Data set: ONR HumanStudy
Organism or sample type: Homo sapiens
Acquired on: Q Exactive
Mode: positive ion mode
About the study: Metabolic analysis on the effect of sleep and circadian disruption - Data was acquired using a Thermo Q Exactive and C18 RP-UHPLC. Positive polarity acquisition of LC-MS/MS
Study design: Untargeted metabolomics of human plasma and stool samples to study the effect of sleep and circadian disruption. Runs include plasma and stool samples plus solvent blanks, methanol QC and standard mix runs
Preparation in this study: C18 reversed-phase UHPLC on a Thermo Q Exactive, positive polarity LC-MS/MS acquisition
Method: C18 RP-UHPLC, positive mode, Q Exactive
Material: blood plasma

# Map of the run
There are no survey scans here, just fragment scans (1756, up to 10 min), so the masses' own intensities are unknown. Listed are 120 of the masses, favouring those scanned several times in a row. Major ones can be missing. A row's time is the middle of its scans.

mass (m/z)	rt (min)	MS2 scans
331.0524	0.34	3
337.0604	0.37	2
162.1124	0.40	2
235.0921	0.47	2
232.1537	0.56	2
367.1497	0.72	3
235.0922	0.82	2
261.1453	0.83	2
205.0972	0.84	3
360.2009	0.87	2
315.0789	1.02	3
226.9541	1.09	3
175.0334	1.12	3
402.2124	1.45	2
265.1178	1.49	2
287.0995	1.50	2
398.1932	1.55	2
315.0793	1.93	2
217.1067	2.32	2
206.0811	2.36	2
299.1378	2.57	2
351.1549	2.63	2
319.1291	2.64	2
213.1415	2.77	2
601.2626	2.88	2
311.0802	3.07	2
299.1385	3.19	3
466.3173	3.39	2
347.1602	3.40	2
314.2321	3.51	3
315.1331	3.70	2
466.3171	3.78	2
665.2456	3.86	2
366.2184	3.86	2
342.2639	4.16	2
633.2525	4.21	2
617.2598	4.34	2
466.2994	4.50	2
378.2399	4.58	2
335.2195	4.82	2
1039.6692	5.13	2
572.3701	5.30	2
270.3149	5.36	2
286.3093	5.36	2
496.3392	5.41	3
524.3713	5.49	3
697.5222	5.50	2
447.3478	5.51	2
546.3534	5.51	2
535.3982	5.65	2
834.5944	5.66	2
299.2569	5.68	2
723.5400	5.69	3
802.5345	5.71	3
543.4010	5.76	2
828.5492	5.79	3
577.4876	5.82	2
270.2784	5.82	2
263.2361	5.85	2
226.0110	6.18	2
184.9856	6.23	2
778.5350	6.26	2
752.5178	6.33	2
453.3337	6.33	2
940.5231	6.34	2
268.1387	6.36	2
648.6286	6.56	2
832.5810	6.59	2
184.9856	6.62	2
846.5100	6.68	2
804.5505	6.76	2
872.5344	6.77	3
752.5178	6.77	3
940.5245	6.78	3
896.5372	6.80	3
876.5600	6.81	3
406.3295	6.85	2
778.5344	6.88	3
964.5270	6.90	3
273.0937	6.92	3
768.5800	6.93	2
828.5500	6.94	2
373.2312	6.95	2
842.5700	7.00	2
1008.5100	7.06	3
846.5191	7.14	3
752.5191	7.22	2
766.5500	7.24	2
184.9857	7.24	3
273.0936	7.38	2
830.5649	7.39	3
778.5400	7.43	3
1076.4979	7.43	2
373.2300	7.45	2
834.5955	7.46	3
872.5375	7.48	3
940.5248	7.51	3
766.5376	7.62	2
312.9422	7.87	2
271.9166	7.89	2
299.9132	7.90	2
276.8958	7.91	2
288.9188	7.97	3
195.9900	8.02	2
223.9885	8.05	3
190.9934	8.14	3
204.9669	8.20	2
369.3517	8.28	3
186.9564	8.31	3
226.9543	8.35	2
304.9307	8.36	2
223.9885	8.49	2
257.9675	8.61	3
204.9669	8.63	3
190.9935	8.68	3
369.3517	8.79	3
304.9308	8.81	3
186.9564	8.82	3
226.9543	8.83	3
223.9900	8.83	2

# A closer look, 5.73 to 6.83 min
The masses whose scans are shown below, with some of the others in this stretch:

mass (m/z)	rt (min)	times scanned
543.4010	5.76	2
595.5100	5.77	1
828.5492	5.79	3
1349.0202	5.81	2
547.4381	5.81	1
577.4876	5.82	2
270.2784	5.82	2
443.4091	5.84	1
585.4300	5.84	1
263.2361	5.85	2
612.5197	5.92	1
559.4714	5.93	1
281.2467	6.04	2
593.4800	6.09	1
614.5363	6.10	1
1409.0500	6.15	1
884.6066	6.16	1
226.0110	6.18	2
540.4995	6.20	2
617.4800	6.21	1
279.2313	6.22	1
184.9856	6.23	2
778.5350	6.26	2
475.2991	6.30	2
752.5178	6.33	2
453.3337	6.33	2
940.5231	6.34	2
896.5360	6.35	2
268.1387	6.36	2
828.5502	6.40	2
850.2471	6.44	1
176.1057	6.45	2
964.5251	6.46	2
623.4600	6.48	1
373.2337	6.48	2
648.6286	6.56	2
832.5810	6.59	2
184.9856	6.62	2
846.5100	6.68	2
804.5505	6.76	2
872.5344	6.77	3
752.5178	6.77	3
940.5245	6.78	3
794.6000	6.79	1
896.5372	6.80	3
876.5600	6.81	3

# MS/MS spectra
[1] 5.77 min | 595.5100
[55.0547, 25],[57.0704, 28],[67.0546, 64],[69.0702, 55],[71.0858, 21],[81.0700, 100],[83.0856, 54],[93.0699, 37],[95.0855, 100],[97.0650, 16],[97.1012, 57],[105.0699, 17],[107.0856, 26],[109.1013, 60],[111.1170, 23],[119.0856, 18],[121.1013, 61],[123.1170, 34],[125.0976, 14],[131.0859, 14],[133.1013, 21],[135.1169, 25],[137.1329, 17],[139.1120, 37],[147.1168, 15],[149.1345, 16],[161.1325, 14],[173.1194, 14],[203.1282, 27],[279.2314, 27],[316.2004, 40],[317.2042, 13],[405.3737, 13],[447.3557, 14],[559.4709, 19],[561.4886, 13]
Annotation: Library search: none. Formula candidates: C40H67O3+, score 0.39. Low-mass fragments fit 161.1325 C12H17+, 147.1168 C11H15+, 137.1329 C10H17+, 135.1169 C10H15+, 133.1013 C10H13+, 131.0859 C10H11+, 123.1170 C9H15+, 121.1013 C9H13+, 119.0856 C9H11+, 111.1170 C8H15+, 109.1013 C8H13+, 107.0856 C8H11+, 105.0699 C8H9+, 97.1012 C7H13+, 95.0855 C7H11+, 93.0699 C7H9+, 83.0856 C6H11+, 81.0700 C6H9+, 71.0858 C5H11+, 69.0702 C5H9+, 67.0546 C5H7+, 57.0704 C4H9+, 55.0547 C4H7+.

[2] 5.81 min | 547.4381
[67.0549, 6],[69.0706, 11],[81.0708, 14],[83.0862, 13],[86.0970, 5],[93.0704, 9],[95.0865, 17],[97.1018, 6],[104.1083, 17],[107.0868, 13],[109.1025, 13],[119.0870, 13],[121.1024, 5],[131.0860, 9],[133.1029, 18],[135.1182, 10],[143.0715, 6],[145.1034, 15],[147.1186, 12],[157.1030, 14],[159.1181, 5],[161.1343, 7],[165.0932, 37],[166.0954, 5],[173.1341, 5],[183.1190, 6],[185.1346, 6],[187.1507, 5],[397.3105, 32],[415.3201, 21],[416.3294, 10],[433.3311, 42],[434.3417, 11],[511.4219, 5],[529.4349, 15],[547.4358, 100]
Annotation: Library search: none. Formula: undetermined. Low-mass fragments fit 131.0860 C10H11+, 97.1018 C7H13+, 95.0865 C7H11+, 93.0704 C7H9+, 86.0970 C5H12N+, 83.0862 C6H11+, 81.0708 C6H9+, 69.0706 C5H9+, 67.0549 C5H7+.

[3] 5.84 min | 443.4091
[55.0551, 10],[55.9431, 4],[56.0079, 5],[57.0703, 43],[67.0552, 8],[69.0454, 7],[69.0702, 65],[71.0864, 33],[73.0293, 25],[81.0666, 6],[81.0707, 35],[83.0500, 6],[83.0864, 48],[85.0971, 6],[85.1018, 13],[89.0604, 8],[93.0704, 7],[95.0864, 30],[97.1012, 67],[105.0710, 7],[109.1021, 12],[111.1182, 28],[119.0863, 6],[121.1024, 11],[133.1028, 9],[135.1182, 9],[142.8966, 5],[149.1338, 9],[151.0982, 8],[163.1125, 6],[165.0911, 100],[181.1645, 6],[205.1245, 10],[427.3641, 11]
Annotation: Likely formula C27H54O4 ([M+H]+, ion C27H55O4+). Estimated probability 0.88.
Candidates for C27H54O4 [M+H]+, with the chance of each:
  0.08 2,27-dihydroxyheptacosanoic acid, O=C(O)C(O)CCCCCCCCCCCCCCCCCCCCCCCCCO
  0.03 17,20-dihydroxyheptacosanoic acid, CCCCCCCC(O)CCC(O)CCCCCCCCCCCCCCCC(=O)O
  0.03 14,17-dihydroxyheptacosanoic acid, CCCCCCCCCCC(O)CCC(O)CCCCCCCCCCCCC(=O)O
  0.86 other
Fragment ions:
  55.0551 C4H7+
  57.0703 C4H9+
  67.0552 C5H7+
  69.0702 C5H9+
  71.0864 C5H11+
  73.0293 C3H5O2+
  81.0707 C6H9+
  83.0500 C5H7O+
  83.0864 C6H11+
  85.1018 C6H13+
  93.0704 C7H9+
  95.0864 C7H11+
  97.1012 C7H13+
  109.1021 C8H13+
  119.0863 C9H11+
  163.1125 C11H15O+

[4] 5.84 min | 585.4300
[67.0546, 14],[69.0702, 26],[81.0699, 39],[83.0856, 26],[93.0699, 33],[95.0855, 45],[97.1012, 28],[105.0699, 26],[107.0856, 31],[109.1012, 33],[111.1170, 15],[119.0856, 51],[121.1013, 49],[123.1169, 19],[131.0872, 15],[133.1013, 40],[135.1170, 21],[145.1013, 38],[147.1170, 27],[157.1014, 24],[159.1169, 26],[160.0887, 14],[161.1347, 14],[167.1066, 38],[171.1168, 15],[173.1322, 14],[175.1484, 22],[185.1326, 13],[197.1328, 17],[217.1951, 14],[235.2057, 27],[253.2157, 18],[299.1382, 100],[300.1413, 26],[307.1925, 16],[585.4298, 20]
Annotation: The ion is C40H57O3+. Estimated probability 1.00.
Fragment ions:
  67.0546 C5H7+
  69.0702 C5H9+
  81.0699 C6H9+
  83.0856 C6H11+
  93.0699 C7H9+
  95.0855 C7H11+
  97.1012 C7H13+
  105.0699 C8H9+
  107.0856 C8H11+
  109.1012 C8H13+
  111.1170 C8H15+
  119.0856 C9H11+
  121.1013 C9H13+
  123.1169 C9H15+
  133.1013 C10H13+
  135.1170 C10H15+
  145.1013 C11H13+
  147.1170 C11H15+
  157.1014 C12H13+
  159.1169 C12H15+
  160.0887 C11H12O+•
  167.1066 C10H15O2+
  171.1168 C13H15+
  173.1322 C13H17+
  175.1484 C13H19+
  185.1326 C14H17+
  197.1328 C15H17+
  217.1951 C16H25+
  235.2057 C16H27O+
  253.2157 C16H29O2+
  585.4298 C40H57O3+ precursor

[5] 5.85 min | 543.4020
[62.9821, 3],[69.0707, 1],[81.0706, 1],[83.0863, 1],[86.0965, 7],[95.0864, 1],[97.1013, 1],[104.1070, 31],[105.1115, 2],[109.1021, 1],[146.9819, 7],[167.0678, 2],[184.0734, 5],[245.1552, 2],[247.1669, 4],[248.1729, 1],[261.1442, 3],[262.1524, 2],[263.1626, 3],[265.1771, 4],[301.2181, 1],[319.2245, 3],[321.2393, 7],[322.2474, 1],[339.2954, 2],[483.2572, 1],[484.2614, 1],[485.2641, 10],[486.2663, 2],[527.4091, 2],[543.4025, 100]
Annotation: Best ion formula, uncertain: C29H55N2O7+. The call may need more than this one scan. Estimated probability 0.53.
Fragment ions:
  81.0706 C6H9+
  83.0863 C6H11+
  86.0965 C5H12N+
  95.0864 C7H11+
  104.1070 C5H14NO+
  247.1669 C11H23N2O4+
  261.1442 C11H21N2O5+
  263.1626 C16H23O3+
  265.1771 C11H25N2O5+
  319.2245 C15H31N2O5+
  321.2393 C15H33N2O5+
  543.4025 C29H55N2O7+ precursor

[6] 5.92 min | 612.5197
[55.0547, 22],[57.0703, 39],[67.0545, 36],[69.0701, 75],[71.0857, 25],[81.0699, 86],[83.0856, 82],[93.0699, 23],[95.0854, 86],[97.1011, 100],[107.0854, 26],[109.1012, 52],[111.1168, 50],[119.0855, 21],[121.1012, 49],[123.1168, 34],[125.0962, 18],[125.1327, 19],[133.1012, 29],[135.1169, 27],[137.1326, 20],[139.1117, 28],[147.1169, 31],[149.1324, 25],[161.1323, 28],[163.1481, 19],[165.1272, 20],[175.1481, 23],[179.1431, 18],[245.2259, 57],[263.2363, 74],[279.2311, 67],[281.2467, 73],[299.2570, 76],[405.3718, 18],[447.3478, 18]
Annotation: Likely the lipid FA 36:3;O4 (C36H66O6, [M+NH4]+). Estimated probability 0.80.
Fragment ions:
  55.0547 C4H7+
  57.0703 C4H9+
  67.0545 C5H7+
  69.0701 C5H9+
  71.0857 C5H11+
  81.0699 C6H9+
  83.0856 C6H11+
  93.0699 C7H9+
  95.0854 C7H11+
  97.1011 C7H13+
  107.0854 C8H11+
  109.1012 C8H13+
  111.1168 C8H15+
  119.0855 C9H11+
  121.1012 C9H13+
  123.1168 C9H15+
  125.0962 C8H13O+
  125.1327 C9H17+
  133.1012 C10H13+
  135.1169 C10H15+
  137.1326 C10H17+
  139.1117 C9H15O+
  147.1169 C11H15+
  149.1324 C11H17+
  161.1323 C12H17+
  163.1481 C12H19+
  165.1272 C11H17O+
  175.1481 C13H19+
  179.1431 C12H19O+
  245.2259 C18H29+
  263.2363 C18H31O+
  279.2311 C18H31O2+
  281.2467 C18H33O2+
  299.2570 C18H35O3+
  405.3718 C27H49O2+

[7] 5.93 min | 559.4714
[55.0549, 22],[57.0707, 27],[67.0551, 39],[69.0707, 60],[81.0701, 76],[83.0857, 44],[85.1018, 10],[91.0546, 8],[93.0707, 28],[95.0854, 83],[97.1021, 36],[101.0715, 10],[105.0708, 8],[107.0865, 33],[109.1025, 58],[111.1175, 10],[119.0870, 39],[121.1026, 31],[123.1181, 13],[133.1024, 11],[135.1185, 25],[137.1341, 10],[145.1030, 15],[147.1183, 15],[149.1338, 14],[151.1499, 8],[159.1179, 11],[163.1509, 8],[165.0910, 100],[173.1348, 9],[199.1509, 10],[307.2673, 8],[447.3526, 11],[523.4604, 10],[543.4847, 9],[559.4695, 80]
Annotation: Appears at about the same time as scan 6, and together they fit one molecule, C36H66O6, as [M+NH4]+ there and [M+H-2H2O]+ here. So this ion is probably C36H63O4+.
Fragment ions:
  55.0549 C4H7+
  57.0707 C4H9+
  67.0551 C5H7+
  69.0707 C5H9+
  81.0701 C6H9+
  83.0857 C6H11+
  85.1018 C6H13+
  91.0546 C7H7+
  93.0707 C7H9+
  95.0854 C7H11+
  97.1021 C7H13+
  105.0708 C8H9+
  107.0865 C8H11+
  111.1175 C8H15+
  165.0910 C10H13O2+
  559.4695 C36H63O4+ precursor

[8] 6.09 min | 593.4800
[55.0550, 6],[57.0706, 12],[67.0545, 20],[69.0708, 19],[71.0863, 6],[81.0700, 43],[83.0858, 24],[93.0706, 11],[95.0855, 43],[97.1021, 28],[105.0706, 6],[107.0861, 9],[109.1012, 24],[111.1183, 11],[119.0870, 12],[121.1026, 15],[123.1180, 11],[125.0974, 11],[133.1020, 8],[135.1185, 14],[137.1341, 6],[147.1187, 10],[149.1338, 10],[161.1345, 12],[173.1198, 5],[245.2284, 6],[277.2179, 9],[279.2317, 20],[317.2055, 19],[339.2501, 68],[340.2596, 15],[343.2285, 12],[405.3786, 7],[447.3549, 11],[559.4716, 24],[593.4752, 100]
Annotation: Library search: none. Formula: undetermined. Low-mass fragments fit 133.1020 C10H13+, 109.1012 C8H13+, 107.0861 C8H11+, 105.0706 C8H9+, 97.1021 C7H13+, 95.0855 C7H11+, 93.0706 C7H9+, 83.0858 C6H11+, 81.0700 C6H9+, 71.0863 C5H11+, 69.0708 C5H9+, 67.0545 C5H7+, 57.0706 C4H9+, 55.0550 C4H7+.

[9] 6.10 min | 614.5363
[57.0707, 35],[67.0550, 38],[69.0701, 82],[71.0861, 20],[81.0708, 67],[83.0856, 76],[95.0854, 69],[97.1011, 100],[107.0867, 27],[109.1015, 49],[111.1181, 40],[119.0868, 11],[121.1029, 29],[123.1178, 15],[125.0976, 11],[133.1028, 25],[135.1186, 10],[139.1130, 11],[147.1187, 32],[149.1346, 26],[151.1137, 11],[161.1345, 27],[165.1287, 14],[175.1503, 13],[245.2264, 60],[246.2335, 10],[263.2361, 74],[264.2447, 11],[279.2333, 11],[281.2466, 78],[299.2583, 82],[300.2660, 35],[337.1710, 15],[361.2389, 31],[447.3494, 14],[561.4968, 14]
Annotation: Best ion formula, uncertain: C36H72NO6+. Estimated probability 0.62.
Fragment ions:
  57.0707 C4H9+
  67.0550 C5H7+
  69.0701 C5H9+
  71.0861 C5H11+
  81.0708 C6H9+
  83.0856 C6H11+
  95.0854 C7H11+
  97.1011 C7H13+
  109.1015 C8H13+
  123.1178 C9H15+
  245.2264 C18H29+
  246.2335 C18H30+•
  263.2361 C18H31O+
  279.2333 C18H31O2+
  281.2466 C18H33O2+
  299.2583 C18H35O3+

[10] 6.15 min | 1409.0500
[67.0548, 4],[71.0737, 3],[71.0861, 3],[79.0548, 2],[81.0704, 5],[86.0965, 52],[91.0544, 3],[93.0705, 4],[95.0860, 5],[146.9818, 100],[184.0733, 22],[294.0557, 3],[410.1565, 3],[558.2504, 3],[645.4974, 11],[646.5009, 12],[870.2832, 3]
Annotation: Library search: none. Formula: undetermined. Low-mass fragments fit 95.0860 C7H11+, 86.0965 C5H12N+, 81.0704 C6H9+.

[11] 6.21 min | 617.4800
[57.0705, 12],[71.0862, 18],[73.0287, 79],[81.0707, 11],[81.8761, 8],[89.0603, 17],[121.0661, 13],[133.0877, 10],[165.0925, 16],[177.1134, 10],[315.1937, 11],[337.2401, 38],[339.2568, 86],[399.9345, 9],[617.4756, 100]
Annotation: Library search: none. Formula: undetermined. Low-mass fragments fit 89.0603 C4H9O2+, 81.0707 C6H9+, 73.0287 C3H5O2+, 71.0862 C5H11+, 57.0705 C4H9+. Commonly read as 89.0603 (polyethylene glycol unit), though other structures fit.

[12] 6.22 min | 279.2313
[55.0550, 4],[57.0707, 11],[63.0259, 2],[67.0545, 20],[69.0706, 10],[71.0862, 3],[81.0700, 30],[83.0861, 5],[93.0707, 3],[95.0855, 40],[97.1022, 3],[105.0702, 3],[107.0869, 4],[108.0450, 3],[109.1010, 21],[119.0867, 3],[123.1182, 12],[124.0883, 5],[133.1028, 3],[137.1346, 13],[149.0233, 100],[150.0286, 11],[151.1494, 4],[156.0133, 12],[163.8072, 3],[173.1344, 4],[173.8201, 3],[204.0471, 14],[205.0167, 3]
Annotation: The ion is C18H31O2+.

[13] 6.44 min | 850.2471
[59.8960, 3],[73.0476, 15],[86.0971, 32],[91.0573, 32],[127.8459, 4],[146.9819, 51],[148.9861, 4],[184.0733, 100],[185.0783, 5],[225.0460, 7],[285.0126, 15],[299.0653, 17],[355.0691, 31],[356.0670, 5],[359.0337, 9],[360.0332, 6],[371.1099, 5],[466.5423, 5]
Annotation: Likely siloxane background ion. Estimated probability 0.95.

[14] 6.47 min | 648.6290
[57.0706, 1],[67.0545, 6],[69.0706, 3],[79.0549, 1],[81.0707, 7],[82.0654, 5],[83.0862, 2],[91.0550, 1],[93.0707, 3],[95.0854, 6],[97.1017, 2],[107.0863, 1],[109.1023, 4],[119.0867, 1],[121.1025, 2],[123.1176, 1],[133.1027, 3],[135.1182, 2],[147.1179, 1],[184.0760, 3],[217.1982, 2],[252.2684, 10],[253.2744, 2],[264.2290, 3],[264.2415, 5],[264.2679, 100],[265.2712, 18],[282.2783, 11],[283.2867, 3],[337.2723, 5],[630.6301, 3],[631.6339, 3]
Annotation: Cer 18:1;O2/24:1, C42H81NO3, [M+H]+; ceramide by its class-specific fragments. Double-bond positions are not determined.
Fragment ions:
  67.0545 C5H7+
  81.0707 C6H9+
  82.0654 C5H8N+
  95.0854 C7H11+
  252.2684 C17H34N+
  264.2679 C18H34N+
  282.2783 C18H36NO+
  337.2723 C21H37O3+

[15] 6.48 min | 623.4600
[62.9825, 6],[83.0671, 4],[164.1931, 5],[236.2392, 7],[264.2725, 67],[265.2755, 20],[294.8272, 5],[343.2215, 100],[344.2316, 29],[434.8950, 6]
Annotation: Best ion formula, uncertain: C38H64NaO5+. This ion alone may not settle the call.

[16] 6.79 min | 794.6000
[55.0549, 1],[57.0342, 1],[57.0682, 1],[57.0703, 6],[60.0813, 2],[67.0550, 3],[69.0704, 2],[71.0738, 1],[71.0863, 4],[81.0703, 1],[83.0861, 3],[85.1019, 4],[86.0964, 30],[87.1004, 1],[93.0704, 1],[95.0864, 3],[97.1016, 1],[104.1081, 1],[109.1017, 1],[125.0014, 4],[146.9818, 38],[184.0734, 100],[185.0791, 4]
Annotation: Likely formula C46H84NO7P ([M+H]+, ion C46H85NO7P+). A better scan would help confirm this. Estimated probability 0.76.
Fragment ions:
  57.0703 C4H9+
  71.0863 C5H11+
  86.0964 C5H12N+
  184.0734 C5H15NO4P+

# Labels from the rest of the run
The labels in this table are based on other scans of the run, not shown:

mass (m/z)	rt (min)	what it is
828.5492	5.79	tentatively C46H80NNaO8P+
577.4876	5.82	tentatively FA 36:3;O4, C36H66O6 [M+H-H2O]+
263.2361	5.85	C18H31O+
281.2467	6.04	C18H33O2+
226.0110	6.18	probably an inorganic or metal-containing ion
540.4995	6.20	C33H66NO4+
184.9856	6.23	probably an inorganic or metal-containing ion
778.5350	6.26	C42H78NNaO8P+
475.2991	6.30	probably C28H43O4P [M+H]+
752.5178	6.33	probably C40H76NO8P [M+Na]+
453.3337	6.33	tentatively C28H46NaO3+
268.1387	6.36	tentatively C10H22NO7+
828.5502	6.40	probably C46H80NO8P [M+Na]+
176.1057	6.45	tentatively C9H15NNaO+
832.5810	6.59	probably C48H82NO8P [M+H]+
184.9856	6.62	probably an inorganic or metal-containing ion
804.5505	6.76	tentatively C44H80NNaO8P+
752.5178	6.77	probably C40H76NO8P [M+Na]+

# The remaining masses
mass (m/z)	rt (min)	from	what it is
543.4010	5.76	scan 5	tentatively C29H55N2O7+
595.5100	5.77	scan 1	no label
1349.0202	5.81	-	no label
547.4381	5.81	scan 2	no label
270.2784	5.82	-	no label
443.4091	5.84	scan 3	probably C27H54O4 [M+H]+
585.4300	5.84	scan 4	C40H57O3+
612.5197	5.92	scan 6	likely FA 36:3;O4, C36H66O6 [M+NH4]+
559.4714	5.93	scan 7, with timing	probably [M+H-2H2O]+ of the molecule that gives 612.5197 (likely FA 36:3;O4)
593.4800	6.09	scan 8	no label
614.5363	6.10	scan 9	tentatively C36H72NO6+
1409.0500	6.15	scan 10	no label
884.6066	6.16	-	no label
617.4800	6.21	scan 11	no label
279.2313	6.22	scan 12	probably C18H31O2+
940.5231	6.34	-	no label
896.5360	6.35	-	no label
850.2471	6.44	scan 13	probably a siloxane background ion
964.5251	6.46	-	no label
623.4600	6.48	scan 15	tentatively C38H64NaO5+
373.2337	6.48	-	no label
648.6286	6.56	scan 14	Cer 18:1;O2/24:1, C42H81NO3 [M+H]+
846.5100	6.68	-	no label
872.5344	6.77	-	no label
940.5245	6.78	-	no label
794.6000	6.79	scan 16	probably C46H84NO7P [M+H]+
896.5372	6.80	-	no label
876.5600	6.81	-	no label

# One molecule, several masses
- At 5.92 min, 2 masses probably come from one molecule, likely FA 36:3;O4 (C36H66O6): 612.5197 [M+NH4]+ and 559.4714 [M+H-2H2O]+.